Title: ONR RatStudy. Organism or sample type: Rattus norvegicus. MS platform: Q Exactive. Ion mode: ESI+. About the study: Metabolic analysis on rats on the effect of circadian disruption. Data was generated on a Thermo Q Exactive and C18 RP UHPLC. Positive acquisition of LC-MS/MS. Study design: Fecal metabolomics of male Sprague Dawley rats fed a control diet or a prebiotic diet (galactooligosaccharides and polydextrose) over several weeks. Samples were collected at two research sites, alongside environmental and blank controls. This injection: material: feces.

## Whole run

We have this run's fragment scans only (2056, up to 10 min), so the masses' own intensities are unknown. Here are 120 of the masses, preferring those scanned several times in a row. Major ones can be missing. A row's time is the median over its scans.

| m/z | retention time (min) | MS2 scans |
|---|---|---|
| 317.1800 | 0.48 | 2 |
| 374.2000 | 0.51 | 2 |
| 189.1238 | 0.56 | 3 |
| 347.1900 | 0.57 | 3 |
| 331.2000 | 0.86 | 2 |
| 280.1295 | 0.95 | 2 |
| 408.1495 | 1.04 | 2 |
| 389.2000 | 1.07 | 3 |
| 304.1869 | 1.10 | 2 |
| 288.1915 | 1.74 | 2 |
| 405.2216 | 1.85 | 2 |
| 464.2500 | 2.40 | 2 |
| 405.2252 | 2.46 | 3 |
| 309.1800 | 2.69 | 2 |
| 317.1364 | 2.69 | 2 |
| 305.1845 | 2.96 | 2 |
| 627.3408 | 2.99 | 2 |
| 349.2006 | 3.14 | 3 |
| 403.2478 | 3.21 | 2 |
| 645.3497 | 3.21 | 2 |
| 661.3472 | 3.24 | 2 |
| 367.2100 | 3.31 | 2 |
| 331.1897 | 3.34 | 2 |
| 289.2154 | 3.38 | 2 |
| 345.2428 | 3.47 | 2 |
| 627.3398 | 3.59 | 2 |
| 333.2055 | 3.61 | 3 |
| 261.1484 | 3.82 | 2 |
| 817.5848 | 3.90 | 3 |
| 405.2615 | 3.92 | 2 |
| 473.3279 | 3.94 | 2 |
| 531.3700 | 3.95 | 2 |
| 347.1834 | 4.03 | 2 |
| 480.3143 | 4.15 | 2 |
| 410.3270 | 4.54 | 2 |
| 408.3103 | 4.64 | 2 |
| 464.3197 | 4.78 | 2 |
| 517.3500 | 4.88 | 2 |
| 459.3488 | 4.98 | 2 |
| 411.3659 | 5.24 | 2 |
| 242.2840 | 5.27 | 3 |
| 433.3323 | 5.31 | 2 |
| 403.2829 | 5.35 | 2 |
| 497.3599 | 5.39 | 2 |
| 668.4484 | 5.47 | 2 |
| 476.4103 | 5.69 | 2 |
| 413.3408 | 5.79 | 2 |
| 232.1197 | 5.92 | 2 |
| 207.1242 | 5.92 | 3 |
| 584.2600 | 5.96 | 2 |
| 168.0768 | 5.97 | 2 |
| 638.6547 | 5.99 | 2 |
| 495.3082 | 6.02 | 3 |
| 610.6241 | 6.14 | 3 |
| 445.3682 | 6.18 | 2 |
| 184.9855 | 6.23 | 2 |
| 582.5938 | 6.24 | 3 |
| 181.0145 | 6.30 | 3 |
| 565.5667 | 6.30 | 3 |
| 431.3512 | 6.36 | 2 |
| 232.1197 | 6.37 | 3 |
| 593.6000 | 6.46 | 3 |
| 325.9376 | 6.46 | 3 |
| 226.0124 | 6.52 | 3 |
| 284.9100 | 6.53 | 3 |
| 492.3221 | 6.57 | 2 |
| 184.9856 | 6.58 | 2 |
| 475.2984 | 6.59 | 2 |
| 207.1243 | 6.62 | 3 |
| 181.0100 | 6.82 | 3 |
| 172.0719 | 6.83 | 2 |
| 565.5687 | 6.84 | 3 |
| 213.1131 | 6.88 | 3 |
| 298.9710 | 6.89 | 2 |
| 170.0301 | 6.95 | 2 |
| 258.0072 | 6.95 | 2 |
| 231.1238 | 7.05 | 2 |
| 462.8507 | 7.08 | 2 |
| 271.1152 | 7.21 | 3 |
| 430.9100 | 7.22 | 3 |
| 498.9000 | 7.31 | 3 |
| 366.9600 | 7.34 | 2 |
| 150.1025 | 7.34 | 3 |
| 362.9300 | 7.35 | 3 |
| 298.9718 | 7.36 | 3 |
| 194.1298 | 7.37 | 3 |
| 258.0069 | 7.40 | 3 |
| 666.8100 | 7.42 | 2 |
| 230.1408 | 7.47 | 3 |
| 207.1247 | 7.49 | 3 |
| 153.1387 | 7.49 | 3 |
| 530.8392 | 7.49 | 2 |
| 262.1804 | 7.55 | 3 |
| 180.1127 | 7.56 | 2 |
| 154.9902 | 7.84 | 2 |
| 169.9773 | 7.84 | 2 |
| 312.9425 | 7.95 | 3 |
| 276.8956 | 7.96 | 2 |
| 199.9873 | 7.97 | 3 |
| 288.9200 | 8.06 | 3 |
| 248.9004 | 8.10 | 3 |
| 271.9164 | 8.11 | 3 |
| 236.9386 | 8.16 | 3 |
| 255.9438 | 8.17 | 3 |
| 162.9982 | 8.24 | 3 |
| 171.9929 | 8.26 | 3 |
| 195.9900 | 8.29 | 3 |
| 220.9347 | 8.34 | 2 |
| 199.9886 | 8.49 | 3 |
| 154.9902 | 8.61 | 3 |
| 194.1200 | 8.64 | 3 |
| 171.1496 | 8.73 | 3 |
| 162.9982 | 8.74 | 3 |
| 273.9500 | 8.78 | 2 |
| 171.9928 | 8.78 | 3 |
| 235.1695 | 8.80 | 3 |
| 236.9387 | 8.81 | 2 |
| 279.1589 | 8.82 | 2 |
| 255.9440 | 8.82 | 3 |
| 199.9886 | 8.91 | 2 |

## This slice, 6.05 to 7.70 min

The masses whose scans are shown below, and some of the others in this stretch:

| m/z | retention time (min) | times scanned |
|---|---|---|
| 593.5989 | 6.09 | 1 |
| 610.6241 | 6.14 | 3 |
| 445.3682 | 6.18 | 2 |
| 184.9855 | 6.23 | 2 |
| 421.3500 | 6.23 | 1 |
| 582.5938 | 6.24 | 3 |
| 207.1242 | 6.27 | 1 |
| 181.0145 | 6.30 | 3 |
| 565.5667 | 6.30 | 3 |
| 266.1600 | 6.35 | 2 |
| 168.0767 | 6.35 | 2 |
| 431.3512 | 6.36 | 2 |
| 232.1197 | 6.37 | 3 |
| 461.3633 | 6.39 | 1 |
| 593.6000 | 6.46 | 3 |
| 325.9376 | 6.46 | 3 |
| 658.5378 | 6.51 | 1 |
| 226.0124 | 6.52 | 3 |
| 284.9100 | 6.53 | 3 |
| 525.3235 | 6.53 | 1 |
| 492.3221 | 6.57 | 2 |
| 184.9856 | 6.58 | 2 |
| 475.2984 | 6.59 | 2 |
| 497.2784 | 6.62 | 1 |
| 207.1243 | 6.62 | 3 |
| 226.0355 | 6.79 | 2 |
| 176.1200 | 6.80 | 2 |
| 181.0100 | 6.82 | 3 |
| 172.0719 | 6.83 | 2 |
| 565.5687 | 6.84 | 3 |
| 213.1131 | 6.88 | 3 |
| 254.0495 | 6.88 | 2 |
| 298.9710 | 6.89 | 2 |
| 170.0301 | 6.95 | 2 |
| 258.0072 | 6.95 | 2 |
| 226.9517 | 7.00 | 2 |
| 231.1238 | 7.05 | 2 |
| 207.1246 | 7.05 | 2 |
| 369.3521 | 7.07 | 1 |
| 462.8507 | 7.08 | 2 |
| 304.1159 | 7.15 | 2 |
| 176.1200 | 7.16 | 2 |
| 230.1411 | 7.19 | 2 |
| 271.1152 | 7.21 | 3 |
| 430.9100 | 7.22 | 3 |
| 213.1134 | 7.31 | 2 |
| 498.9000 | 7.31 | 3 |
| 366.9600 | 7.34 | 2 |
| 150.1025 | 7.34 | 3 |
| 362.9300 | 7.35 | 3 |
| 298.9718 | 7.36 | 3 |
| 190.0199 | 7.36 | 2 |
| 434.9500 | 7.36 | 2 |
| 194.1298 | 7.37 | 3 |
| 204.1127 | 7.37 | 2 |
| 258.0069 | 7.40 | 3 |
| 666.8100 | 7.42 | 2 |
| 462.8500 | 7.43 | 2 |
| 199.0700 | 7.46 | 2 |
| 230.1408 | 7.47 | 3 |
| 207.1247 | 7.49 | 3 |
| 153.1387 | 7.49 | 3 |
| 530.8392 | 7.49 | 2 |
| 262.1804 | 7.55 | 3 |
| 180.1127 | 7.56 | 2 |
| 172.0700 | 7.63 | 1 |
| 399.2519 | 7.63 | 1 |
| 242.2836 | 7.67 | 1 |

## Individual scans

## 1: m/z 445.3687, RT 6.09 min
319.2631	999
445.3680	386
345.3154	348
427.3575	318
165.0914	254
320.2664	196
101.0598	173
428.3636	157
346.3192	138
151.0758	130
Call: Ion formula C29H49O3+; adduct and structure open. Estimated probability 0.99.
Peaks: m/z 445.3680 C29H49O3+ precursor | m/z 427.3575 C29H47O2+ (H2O lost) | m/z 345.3154 C24H41O+ (C5H8O2 lost) | m/z 319.2631 C21H35O2+ (C8H14O lost) | m/z 165.0914 C10H13O2+ | m/z 151.0758 C9H11O2+ | m/z 101.0598 C5H9O2+

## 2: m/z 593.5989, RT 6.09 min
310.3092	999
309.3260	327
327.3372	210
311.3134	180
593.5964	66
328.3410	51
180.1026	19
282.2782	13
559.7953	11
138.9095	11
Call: Likely CCCCCCCCCCCCCCCCCC(=O)NCCNC(=O)CCCCCCCCCCCCCCCCC or a close isomer (C38H76N2O2, [M+H]+). Estimated probability 0.75. Likely class: Fatty Acyls.
Peaks: m/z 593.5964 C38H77N2O2+ precursor | m/z 327.3372 C20H43N2O+ | m/z 310.3092 C20H40NO+ | m/z 309.3260 C20H41N2+

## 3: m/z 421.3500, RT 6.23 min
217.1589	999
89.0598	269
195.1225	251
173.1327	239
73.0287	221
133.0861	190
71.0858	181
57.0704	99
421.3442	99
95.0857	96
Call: Ranked ion formulas (unconfirmed): C23H49O6+, score 0.16. Small ions: 173.1327 C13H17+, 95.0857 C7H11+, 89.0598 C4H9O2+, 73.0287 C3H5O2+, 71.0858 C5H11+, 57.0704 C4H9+. Often a marker: 89.0598 (polyethylene glycol unit); isomers are possible.

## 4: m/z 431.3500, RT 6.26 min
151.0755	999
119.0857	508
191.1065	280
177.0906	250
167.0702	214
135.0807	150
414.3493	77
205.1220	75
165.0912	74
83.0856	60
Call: Ion formula C28H47O3+; adduct and structure open. Estimated probability 1.00. Likely class: Prenol lipids.
Peaks: m/z 205.1220 C13H17O2+ | m/z 191.1065 C12H15O2+ | m/z 177.0906 C11H13O2+ | m/z 167.0702 C9H11O3+ | m/z 165.0912 C10H13O2+ | m/z 151.0755 C9H11O2+ | m/z 135.0807 C9H11O+ | m/z 119.0857 C9H11+ | m/z 83.0856 C6H11+

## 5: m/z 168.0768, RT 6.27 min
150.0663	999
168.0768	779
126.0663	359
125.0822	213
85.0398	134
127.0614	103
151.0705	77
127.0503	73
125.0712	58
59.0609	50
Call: Likely formula C7H9N3O2 ([M+H]+, ion C7H10N3O2+). Estimated probability 0.96.
Peaks: m/z 168.0768 C7H10N3O2+ precursor | m/z 150.0663 C7H8N3O+ (H2O lost) | m/z 127.0503 C5H7N2O2+ (C2H3N lost) | m/z 126.0663 C5H8N3O+ (C2H2O lost) | m/z 125.0712 C6H9N2O+ (HNCO lost) | m/z 85.0398 C3H5N2O+ (C4H5NO lost) | m/z 59.0609 C2H7N2+ (C5H3NO2 lost)
Structure candidates for C7H9N3O2 [M+H]+, most likely first: N-(6-methoxypyrimidin-4-yl)acetamide, COc1cc(NC(C)=O)ncn1: 0.06 | CC(=O)c1c(N)nc(C)[nH]c1=O (in silico): 0.04 | N-(2-methyl-6-oxo-1H-pyrimidin-4-yl)acetamide, CC(=O)Nc1cc(=O)[nH]c(C)n1 (in silico): 0.03 | something else: 0.87

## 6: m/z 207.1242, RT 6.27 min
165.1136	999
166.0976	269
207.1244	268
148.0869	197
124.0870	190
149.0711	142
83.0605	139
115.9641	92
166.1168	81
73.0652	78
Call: Likely formula C10H14N4O ([M+H]+, ion C10H15N4O+). Estimated probability 0.79.
Peaks: m/z 207.1244 C10H15N4O+ precursor | m/z 166.0976 C8H12N3O+ (C2H3N lost) | m/z 165.1136 C8H13N4+ (C2H2O lost) | m/z 149.0711 C8H9N2O+ (C2H6N2 lost) | m/z 148.0869 C8H10N3+ (C2H5NO lost) | m/z 124.0870 C6H10N3+ (C4H5NO lost) | m/z 83.0605 C4H7N2+ (C6H8N2O lost) | m/z 73.0652 C4H9O+ (C6H6N4 lost)

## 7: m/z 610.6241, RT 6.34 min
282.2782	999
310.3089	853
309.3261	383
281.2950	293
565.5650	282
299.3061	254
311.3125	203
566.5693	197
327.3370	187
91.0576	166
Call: This mass peaks at the same time as that of scan 2, and together they fit one molecule, C38H76N2O2, as [M+H]+ there and [M+NH4]+ here. That would make the ion C38H80N3O2+.
Peaks: m/z 565.5650 C36H73N2O2+ (C2H7N lost) | m/z 327.3370 C20H43N2O+ | m/z 310.3089 C20H40NO+ | m/z 309.3261 C20H41N2+ | m/z 299.3061 C18H39N2O+ | m/z 282.2782 C18H36NO+ | m/z 281.2950 C18H37N2+

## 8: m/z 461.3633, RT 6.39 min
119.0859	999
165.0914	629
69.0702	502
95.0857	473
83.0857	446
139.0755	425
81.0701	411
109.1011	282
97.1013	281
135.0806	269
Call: Ion formula C29H49O4+; adduct and structure open. Estimated probability 0.92.
Peaks: m/z 165.0914 C10H13O2+ | m/z 139.0755 C8H11O2+ | m/z 135.0806 C9H11O+ | m/z 119.0859 C9H11+ | m/z 109.1011 C8H13+ | m/z 97.1013 C7H13+ | m/z 95.0857 C7H11+ | m/z 83.0857 C6H11+ | m/z 81.0701 C6H9+ | m/z 69.0702 C5H9+

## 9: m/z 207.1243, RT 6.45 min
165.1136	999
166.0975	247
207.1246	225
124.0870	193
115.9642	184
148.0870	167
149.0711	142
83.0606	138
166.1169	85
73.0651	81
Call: Ion formula C10H15N4O+; adduct and structure open. Estimated probability 0.95.
Peaks: m/z 207.1246 C10H15N4O+ precursor | m/z 166.0975 C8H12N3O+ (C2H3N lost) | m/z 165.1136 C8H13N4+ (C2H2O lost) | m/z 149.0711 C8H9N2O+ (C2H6N2 lost) | m/z 148.0870 C8H10N3+ (C2H5NO lost) | m/z 124.0870 C6H10N3+ (C4H5NO lost) | m/z 83.0606 C4H7N2+ (C6H8N2O lost) | m/z 73.0651 C4H9O+ (C6H6N4 lost)

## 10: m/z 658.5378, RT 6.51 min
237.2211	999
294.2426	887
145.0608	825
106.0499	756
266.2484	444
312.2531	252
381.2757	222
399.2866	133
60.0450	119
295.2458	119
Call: [M+NH4]+ of C36H68N2O7; a weak lead is CCCCCCCCCCCCCCCCCCC(=O)OC(CCCCC)CCCCCC(=O)NCC(=O)NC(CO)C(=O)O or something close to it. Estimated probability 0.52.
Peaks: m/z 399.2866 C21H39N2O5+ | m/z 312.2531 C18H34NO3+ | m/z 294.2426 C18H32NO2+ | m/z 266.2484 C17H32NO+ | m/z 237.2211 C16H29O+ | m/z 145.0608 C5H9N2O3+ | m/z 106.0499 C3H8NO3+ | m/z 60.0450 C2H6NO+

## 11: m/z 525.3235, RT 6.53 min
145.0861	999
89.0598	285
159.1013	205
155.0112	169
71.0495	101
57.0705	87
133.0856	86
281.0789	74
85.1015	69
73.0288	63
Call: Small ions: 89.0598 C4H9O2+, 85.1015 C6H13+, 73.0288 C3H5O2+, 71.0495 C4H7O+, 57.0705 C4H9+. Often a marker: 89.0598 (polyethylene glycol unit); isomers are possible.

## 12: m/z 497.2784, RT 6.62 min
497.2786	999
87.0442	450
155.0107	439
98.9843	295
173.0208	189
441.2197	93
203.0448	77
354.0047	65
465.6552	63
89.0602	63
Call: Ion formula C28H43NaO4P+; adduct and structure open. This ion alone may not settle the call.

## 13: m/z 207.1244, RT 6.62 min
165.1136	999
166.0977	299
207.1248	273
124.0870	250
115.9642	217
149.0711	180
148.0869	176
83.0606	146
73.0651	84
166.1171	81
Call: Ion formula C10H15N4O+; adduct and structure open. Estimated probability 0.95.
Peaks: m/z 207.1248 C10H15N4O+ precursor | m/z 166.0977 C8H12N3O+ (C2H3N lost) | m/z 165.1136 C8H13N4+ (C2H2O lost) | m/z 149.0711 C8H9N2O+ (C2H6N2 lost) | m/z 148.0869 C8H10N3+ (C2H5NO lost) | m/z 124.0870 C6H10N3+ (C4H5NO lost) | m/z 83.0606 C4H7N2+ (C6H8N2O lost) | m/z 73.0651 C4H9O+ (C6H6N4 lost)

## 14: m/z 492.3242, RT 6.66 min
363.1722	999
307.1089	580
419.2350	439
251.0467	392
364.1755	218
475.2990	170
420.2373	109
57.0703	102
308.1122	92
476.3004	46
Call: Tentatively bis(2,4-ditert-butylphenyl) hydrogen phosphate, CC(C)(C)c1ccc(OP(=O)(O)Oc2ccc(C(C)(C)C)cc2C(C)(C)C)c(C(C)(C)C)c1 (C28H43O4P, [M+NH4]+). Estimated probability 0.64. Likely class: Organic phosphoric acids and derivatives.
Peaks: m/z 475.2990 C28H44O4P+ (NH3 lost) | m/z 419.2350 C24H36O4P+ (C4H11N lost) | m/z 363.1722 C20H28O4P+ (C8H19N lost) | m/z 307.1089 C16H20O4P+ (C12H27N lost) | m/z 251.0467 C12H12O4P+ | m/z 57.0703 C4H9+
Structure candidates for C28H43O4P [M+NH4]+, most likely first: bis(2,4-ditert-butylphenyl) hydrogen phosphate, CC(C)(C)c1ccc(OP(=O)(O)Oc2ccc(C(C)(C)C)cc2C(C)(C)C)c(C(C)(C)C)c1: 0.64 | bis(2,6-ditert-butylphenyl) hydrogen phosphate, CC(C)(C)c1cccc(C(C)(C)C)c1OP(=O)(O)Oc1c(C(C)(C)C)cccc1C(C)(C)C: 0.04 | bis(3,5-ditert-butylphenyl) hydrogen phosphate, CC(C)(C)c1cc(OP(=O)(O)Oc2cc(C(C)(C)C)cc(C(C)(C)C)c2)cc(C(C)(C)C)c1: 0.03 | something else: 0.29

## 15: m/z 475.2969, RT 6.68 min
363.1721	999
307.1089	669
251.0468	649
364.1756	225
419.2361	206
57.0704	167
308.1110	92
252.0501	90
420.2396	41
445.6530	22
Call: Appears at about the same time as scan 14, and together they fit one molecule, C28H43O4P, as [M+NH4]+ there and [M+H]+ here. So this ion is probably C28H44O4P+.
Peaks: m/z 419.2361 C24H36O4P+ (C4H8 lost) | m/z 363.1721 C20H28O4P+ (C8H16 lost) | m/z 307.1089 C16H20O4P+ (C12H24 lost) | m/z 251.0468 C12H12O4P+ | m/z 57.0704 C4H9+

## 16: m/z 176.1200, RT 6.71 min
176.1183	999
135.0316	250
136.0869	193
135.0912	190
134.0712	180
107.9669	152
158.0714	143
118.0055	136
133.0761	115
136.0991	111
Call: Ion formula probably C10H14N3+. Estimated probability 0.83.
Peaks: m/z 176.1183 C10H14N3+ precursor | m/z 136.0991 C8H12N2+• | m/z 136.0869 C7H10N3+ (C3H4 lost) | m/z 135.0912 C8H11N2+ (C2H3N lost) | m/z 134.0712 C7H8N3+ (C3H6 lost) | m/z 133.0761 C8H9N2+ (C2H5N lost)

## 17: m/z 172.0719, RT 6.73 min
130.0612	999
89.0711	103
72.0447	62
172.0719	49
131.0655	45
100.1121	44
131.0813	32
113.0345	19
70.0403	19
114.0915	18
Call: Likely formula C6H9N3O3 ([M+H]+, ion C6H10N3O3+). Estimated probability 0.98.
Peaks: m/z 172.0719 C6H10N3O3+ precursor | m/z 130.0612 C4H8N3O2+ (C2H2O lost) | m/z 89.0711 C3H9N2O+ (C3HNO2 lost) | m/z 72.0447 C3H6NO+ (C3H4N2O2 lost)
Structure candidates for C6H9N3O3 [M+H]+, most likely first: CC(=O)NC1CNC(=O)NC1=O (in silico): 0.09 | N-(4-methyl-2,5-dioxoimidazolidin-4-yl)acetamide, CC(=O)NC1(C)NC(=O)NC1=O: 0.08 | N-[(2,5-dioxoimidazolidin-4-yl)methyl]acetamide, CC(=O)NCC1NC(=O)NC1=O: 0.07 | N-(3-methyl-2,5-dioxoimidazolidin-4-yl)acetamide, CC(=O)NC1C(=O)NC(=O)N1C: 0.05 | something else: 0.71

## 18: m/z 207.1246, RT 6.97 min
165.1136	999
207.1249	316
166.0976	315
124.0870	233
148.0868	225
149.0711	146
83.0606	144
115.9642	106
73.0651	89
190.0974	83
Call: Ion formula C10H15N4O+; adduct and structure open. Estimated probability 1.00.
Peaks: m/z 207.1249 C10H15N4O+ precursor | m/z 190.0974 C10H12N3O+ (NH3 lost) | m/z 166.0976 C8H12N3O+ (C2H3N lost) | m/z 165.1136 C8H13N4+ (C2H2O lost) | m/z 149.0711 C8H9N2O+ (C2H6N2 lost) | m/z 148.0868 C8H10N3+ (C2H5NO lost) | m/z 124.0870 C6H10N3+ (C4H5NO lost) | m/z 83.0606 C4H7N2+ (C6H8N2O lost) | m/z 73.0651 C4H9O+ (C6H6N4 lost)

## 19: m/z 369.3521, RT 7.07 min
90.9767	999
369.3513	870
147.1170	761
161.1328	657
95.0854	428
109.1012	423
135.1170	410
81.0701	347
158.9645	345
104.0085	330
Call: Ion formula C27H45+; adduct and structure open. Estimated probability 1.00. Likely class: Steroids and steroid derivatives.
Peaks: m/z 369.3513 C27H45+ precursor | m/z 161.1328 C12H17+ | m/z 147.1170 C11H15+ | m/z 135.1170 C10H15+ | m/z 109.1012 C8H13+ | m/z 95.0854 C7H11+ | m/z 81.0701 C6H9+

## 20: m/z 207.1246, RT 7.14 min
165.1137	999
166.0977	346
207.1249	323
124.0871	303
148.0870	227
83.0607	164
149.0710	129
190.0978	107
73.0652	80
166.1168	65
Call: Ion formula C10H15N4O+; adduct and structure open. Estimated probability 0.95.
Peaks: m/z 207.1249 C10H15N4O+ precursor | m/z 190.0978 C10H12N3O+ (NH3 lost) | m/z 166.0977 C8H12N3O+ (C2H3N lost) | m/z 165.1137 C8H13N4+ (C2H2O lost) | m/z 149.0710 C8H9N2O+ (C2H6N2 lost) | m/z 148.0870 C8H10N3+ (C2H5NO lost) | m/z 124.0871 C6H10N3+ (C4H5NO lost) | m/z 83.0607 C4H7N2+ (C6H8N2O lost) | m/z 73.0652 C4H9O+ (C6H6N4 lost)

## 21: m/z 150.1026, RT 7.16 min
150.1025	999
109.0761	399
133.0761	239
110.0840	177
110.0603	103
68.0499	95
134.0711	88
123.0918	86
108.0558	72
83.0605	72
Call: Ion formula C8H12N3+; adduct and structure open. Estimated probability 1.00.
Peaks: m/z 150.1025 C8H12N3+ precursor | m/z 134.0711 C7H8N3+ (CH4 lost) | m/z 133.0761 C8H9N2+ (NH3 lost) | m/z 123.0918 C7H11N2+ (HCN lost) | m/z 109.0761 C6H9N2+ (C2H3N lost) | m/z 108.0558 C5H6N3+ (C3H6 lost) | m/z 83.0605 C4H7N2+ (C4H5N lost) | m/z 68.0499 C4H6N+ (C4H6N2 lost)

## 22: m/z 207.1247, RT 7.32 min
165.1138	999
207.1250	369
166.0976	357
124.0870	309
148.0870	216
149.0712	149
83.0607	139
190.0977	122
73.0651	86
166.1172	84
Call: Ion formula C10H15N4O+; adduct and structure open. Estimated probability 1.00.
Peaks: m/z 207.1250 C10H15N4O+ precursor | m/z 190.0977 C10H12N3O+ (NH3 lost) | m/z 166.0976 C8H12N3O+ (C2H3N lost) | m/z 165.1138 C8H13N4+ (C2H2O lost) | m/z 149.0712 C8H9N2O+ (C2H6N2 lost) | m/z 148.0870 C8H10N3+ (C2H5NO lost) | m/z 124.0870 C6H10N3+ (C4H5NO lost) | m/z 83.0607 C4H7N2+ (C6H8N2O lost) | m/z 73.0651 C4H9O+ (C6H6N4 lost)

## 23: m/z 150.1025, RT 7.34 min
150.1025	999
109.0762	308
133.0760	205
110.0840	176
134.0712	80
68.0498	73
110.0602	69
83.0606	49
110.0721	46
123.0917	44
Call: Ion formula C8H12N3+; adduct and structure open. Estimated probability 1.00.
Peaks: m/z 150.1025 C8H12N3+ precursor | m/z 134.0712 C7H8N3+ (CH4 lost) | m/z 133.0760 C8H9N2+ (NH3 lost) | m/z 123.0917 C7H11N2+ (HCN lost) | m/z 110.0721 C5H8N3+ (C3H4 lost) | m/z 109.0762 C6H9N2+ (C2H3N lost) | m/z 83.0606 C4H7N2+ (C4H5N lost) | m/z 68.0498 C4H6N+ (C4H6N2 lost)

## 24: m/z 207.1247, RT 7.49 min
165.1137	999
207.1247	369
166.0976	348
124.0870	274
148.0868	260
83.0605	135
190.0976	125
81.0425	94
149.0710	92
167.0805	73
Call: Ion formula C10H15N4O+; adduct and structure open. Estimated probability 1.00.
Peaks: m/z 207.1247 C10H15N4O+ precursor | m/z 190.0976 C10H12N3O+ (NH3 lost) | m/z 166.0976 C8H12N3O+ (C2H3N lost) | m/z 165.1137 C8H13N4+ (C2H2O lost) | m/z 149.0710 C8H9N2O+ (C2H6N2 lost) | m/z 148.0868 C8H10N3+ (C2H5NO lost) | m/z 124.0870 C6H10N3+ (C4H5NO lost) | m/z 83.0605 C4H7N2+ (C6H8N2O lost)

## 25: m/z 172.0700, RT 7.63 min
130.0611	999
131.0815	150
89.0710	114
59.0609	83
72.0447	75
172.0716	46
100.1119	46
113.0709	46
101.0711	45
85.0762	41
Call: Likely formula C6H9N3O3 ([M+H]+, ion C6H10N3O3+). Estimated probability 0.90.
Peaks: m/z 172.0716 C6H10N3O3+ precursor | m/z 130.0611 C4H8N3O2+ (C2H2O lost) | m/z 113.0709 C5H9N2O+ (CHNO2 lost) | m/z 101.0711 C4H9N2O+ (C2HNO2 lost) | m/z 89.0710 C3H9N2O+ (C3HNO2 lost) | m/z 85.0762 C4H9N2+ (C2HNO3 lost) | m/z 72.0447 C3H6NO+ (C3H4N2O2 lost) | m/z 59.0609 C2H7N2+ (C4H3NO3 lost)

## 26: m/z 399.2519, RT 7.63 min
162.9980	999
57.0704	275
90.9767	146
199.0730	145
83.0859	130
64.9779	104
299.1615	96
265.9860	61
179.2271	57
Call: Ion formula probably C18H40O7P+. Much of the strong signal is not assigned to this ion.

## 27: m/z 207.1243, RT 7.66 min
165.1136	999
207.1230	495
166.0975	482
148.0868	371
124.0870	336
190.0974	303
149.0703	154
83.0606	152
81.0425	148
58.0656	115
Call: Ion formula C10H15N4O+; adduct and structure open. Estimated probability 1.00.
Peaks: m/z 207.1230 C10H15N4O+ precursor | m/z 190.0974 C10H12N3O+ (NH3 lost) | m/z 166.0975 C8H12N3O+ (C2H3N lost) | m/z 165.1136 C8H13N4+ (C2H2O lost) | m/z 149.0703 C8H9N2O+ (C2H6N2 lost) | m/z 148.0868 C8H10N3+ (C2H5NO lost) | m/z 124.0870 C6H10N3+ (C4H5NO lost) | m/z 83.0606 C4H7N2+ (C6H8N2O lost) | m/z 58.0656 C3H8N+ (C7H7N3O lost)

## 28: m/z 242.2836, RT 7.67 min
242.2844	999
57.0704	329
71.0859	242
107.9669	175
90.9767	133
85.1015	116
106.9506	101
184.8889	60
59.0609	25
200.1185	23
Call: Ion formula C16H36N+; adduct and structure open. Estimated probability 1.00.
Peaks: m/z 242.2844 C16H36N+ precursor | m/z 85.1015 C6H13+ (C10H23N lost) | m/z 71.0859 C5H11+ (C11H25N lost) | m/z 57.0704 C4H9+ (C12H27N lost)

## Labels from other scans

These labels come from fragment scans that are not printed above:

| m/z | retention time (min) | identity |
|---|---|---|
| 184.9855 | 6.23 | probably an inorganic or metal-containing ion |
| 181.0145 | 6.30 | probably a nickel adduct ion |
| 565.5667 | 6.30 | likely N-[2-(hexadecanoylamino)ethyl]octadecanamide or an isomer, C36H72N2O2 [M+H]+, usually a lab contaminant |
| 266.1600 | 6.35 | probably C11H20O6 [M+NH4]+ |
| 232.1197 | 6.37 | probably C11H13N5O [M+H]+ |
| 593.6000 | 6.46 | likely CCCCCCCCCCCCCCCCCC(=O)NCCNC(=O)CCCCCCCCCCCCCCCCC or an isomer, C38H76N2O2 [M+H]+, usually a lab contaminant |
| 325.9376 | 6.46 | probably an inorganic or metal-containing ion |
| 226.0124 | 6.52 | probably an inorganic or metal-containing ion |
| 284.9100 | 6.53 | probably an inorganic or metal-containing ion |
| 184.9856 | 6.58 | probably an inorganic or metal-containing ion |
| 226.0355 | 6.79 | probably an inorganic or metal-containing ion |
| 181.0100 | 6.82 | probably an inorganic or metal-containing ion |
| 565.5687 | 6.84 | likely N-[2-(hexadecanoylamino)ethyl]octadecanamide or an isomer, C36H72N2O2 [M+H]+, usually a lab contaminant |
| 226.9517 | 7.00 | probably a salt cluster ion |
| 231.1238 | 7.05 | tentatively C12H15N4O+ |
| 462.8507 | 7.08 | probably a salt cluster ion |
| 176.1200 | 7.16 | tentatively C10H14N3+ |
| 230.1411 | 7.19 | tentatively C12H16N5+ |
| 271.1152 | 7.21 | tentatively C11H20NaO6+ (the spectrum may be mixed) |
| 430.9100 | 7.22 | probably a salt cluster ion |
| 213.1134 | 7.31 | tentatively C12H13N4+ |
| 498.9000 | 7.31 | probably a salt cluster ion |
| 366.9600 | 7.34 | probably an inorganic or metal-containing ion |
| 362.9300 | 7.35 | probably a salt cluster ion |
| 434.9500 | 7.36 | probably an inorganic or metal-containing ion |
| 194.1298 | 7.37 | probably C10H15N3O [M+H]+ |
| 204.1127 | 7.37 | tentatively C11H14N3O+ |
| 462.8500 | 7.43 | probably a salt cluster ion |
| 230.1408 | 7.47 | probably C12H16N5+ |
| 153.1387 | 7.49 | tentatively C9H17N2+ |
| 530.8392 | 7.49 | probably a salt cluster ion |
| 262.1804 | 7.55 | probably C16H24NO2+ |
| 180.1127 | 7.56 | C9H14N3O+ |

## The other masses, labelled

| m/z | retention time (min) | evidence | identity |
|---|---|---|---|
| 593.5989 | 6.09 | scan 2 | likely CCCCCCCCCCCCCCCCCC(=O)NCCNC(=O)CCCCCCCCCCCCCCCCC or an isomer, C38H76N2O2 [M+H]+, usually a lab contaminant |
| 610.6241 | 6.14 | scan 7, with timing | probably [M+NH4]+ of the molecule that gives 593.5989 (C38H76N2O2), usually a lab contaminant |
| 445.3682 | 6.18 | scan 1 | C29H49O3+ |
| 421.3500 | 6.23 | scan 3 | unknown |
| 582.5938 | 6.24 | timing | probably [M+NH4]+ of the molecule that gives 565.5667 (likely N-[2-(hexadecanoylamino)ethyl]octadecanamide or an isomer), usually a lab contaminant |
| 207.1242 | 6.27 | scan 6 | probably C10H14N4O [M+H]+ |
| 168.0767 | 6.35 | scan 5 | probably C7H9N3O2 [M+H]+ |
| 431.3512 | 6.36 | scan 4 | C28H47O3+ |
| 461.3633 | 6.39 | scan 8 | C29H49O4+ |
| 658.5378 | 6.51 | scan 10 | tentatively CCCCCCCCCCCCCCCCCCC(=O)OC(CCCCC)CCCCCC(=O)NCC(=O)NC(CO)C(=O)O or an isomer, C36H68N2O7 [M+NH4]+ |
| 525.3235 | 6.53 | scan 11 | unknown |
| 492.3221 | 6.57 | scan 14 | tentatively bis(2,4-ditert-butylphenyl) hydrogen phosphate, C28H43O4P [M+NH4]+, usually a lab contaminant |
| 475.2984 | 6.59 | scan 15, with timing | probably [M+H]+ of the molecule that gives 492.3221 (C28H43O4P), usually a lab contaminant |
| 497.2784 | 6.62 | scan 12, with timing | probably [M+Na]+ of the molecule that gives 492.3221 (C28H43O4P), usually a lab contaminant |
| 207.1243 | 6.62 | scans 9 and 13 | C10H15N4O+ |
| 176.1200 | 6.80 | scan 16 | tentatively C10H14N3+ |
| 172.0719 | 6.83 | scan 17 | probably C6H9N3O3 [M+H]+ |
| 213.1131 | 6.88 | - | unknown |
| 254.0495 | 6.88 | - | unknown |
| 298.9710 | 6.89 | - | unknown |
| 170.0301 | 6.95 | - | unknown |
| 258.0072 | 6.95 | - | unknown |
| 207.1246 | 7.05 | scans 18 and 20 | C10H15N4O+ |
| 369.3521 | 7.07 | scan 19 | C27H45+ |
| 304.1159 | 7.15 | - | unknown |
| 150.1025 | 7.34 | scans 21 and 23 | C8H12N3+ |
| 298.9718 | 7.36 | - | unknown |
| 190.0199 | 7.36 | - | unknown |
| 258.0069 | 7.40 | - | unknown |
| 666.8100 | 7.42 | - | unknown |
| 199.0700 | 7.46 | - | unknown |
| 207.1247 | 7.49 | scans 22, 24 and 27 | C10H15N4O+ |
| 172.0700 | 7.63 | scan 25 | probably C6H9N3O3 [M+H]+ |
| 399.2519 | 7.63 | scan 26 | tentatively C18H40O7P+ (the spectrum may be mixed) |
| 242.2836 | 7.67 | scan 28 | C16H36N+ |

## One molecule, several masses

- At 6.09 min, 2 masses probably come from one molecule, likely CCCCCCCCCCCCCCCCCC(=O)NCCNC(=O)CCCCCCCCCCCCCCCCC or an isomer (C38H76N2O2), usually a lab contaminant: 593.5989 [M+H]+ and 610.6241 [M+NH4]+.
- At 6.30 min, 2 masses probably come from one molecule, likely N-[2-(hexadecanoylamino)ethyl]octadecanamide or an isomer (C36H72N2O2), usually a lab contaminant: 565.5667 [M+H]+ and 582.5938 [M+NH4]+.
- At 6.57 min, 3 masses probably come from one molecule, tentatively bis(2,4-ditert-butylphenyl) hydrogen phosphate (C28H43O4P), usually a lab contaminant: 492.3221 [M+NH4]+, 475.2984 [M+H]+ and 497.2784 [M+Na]+.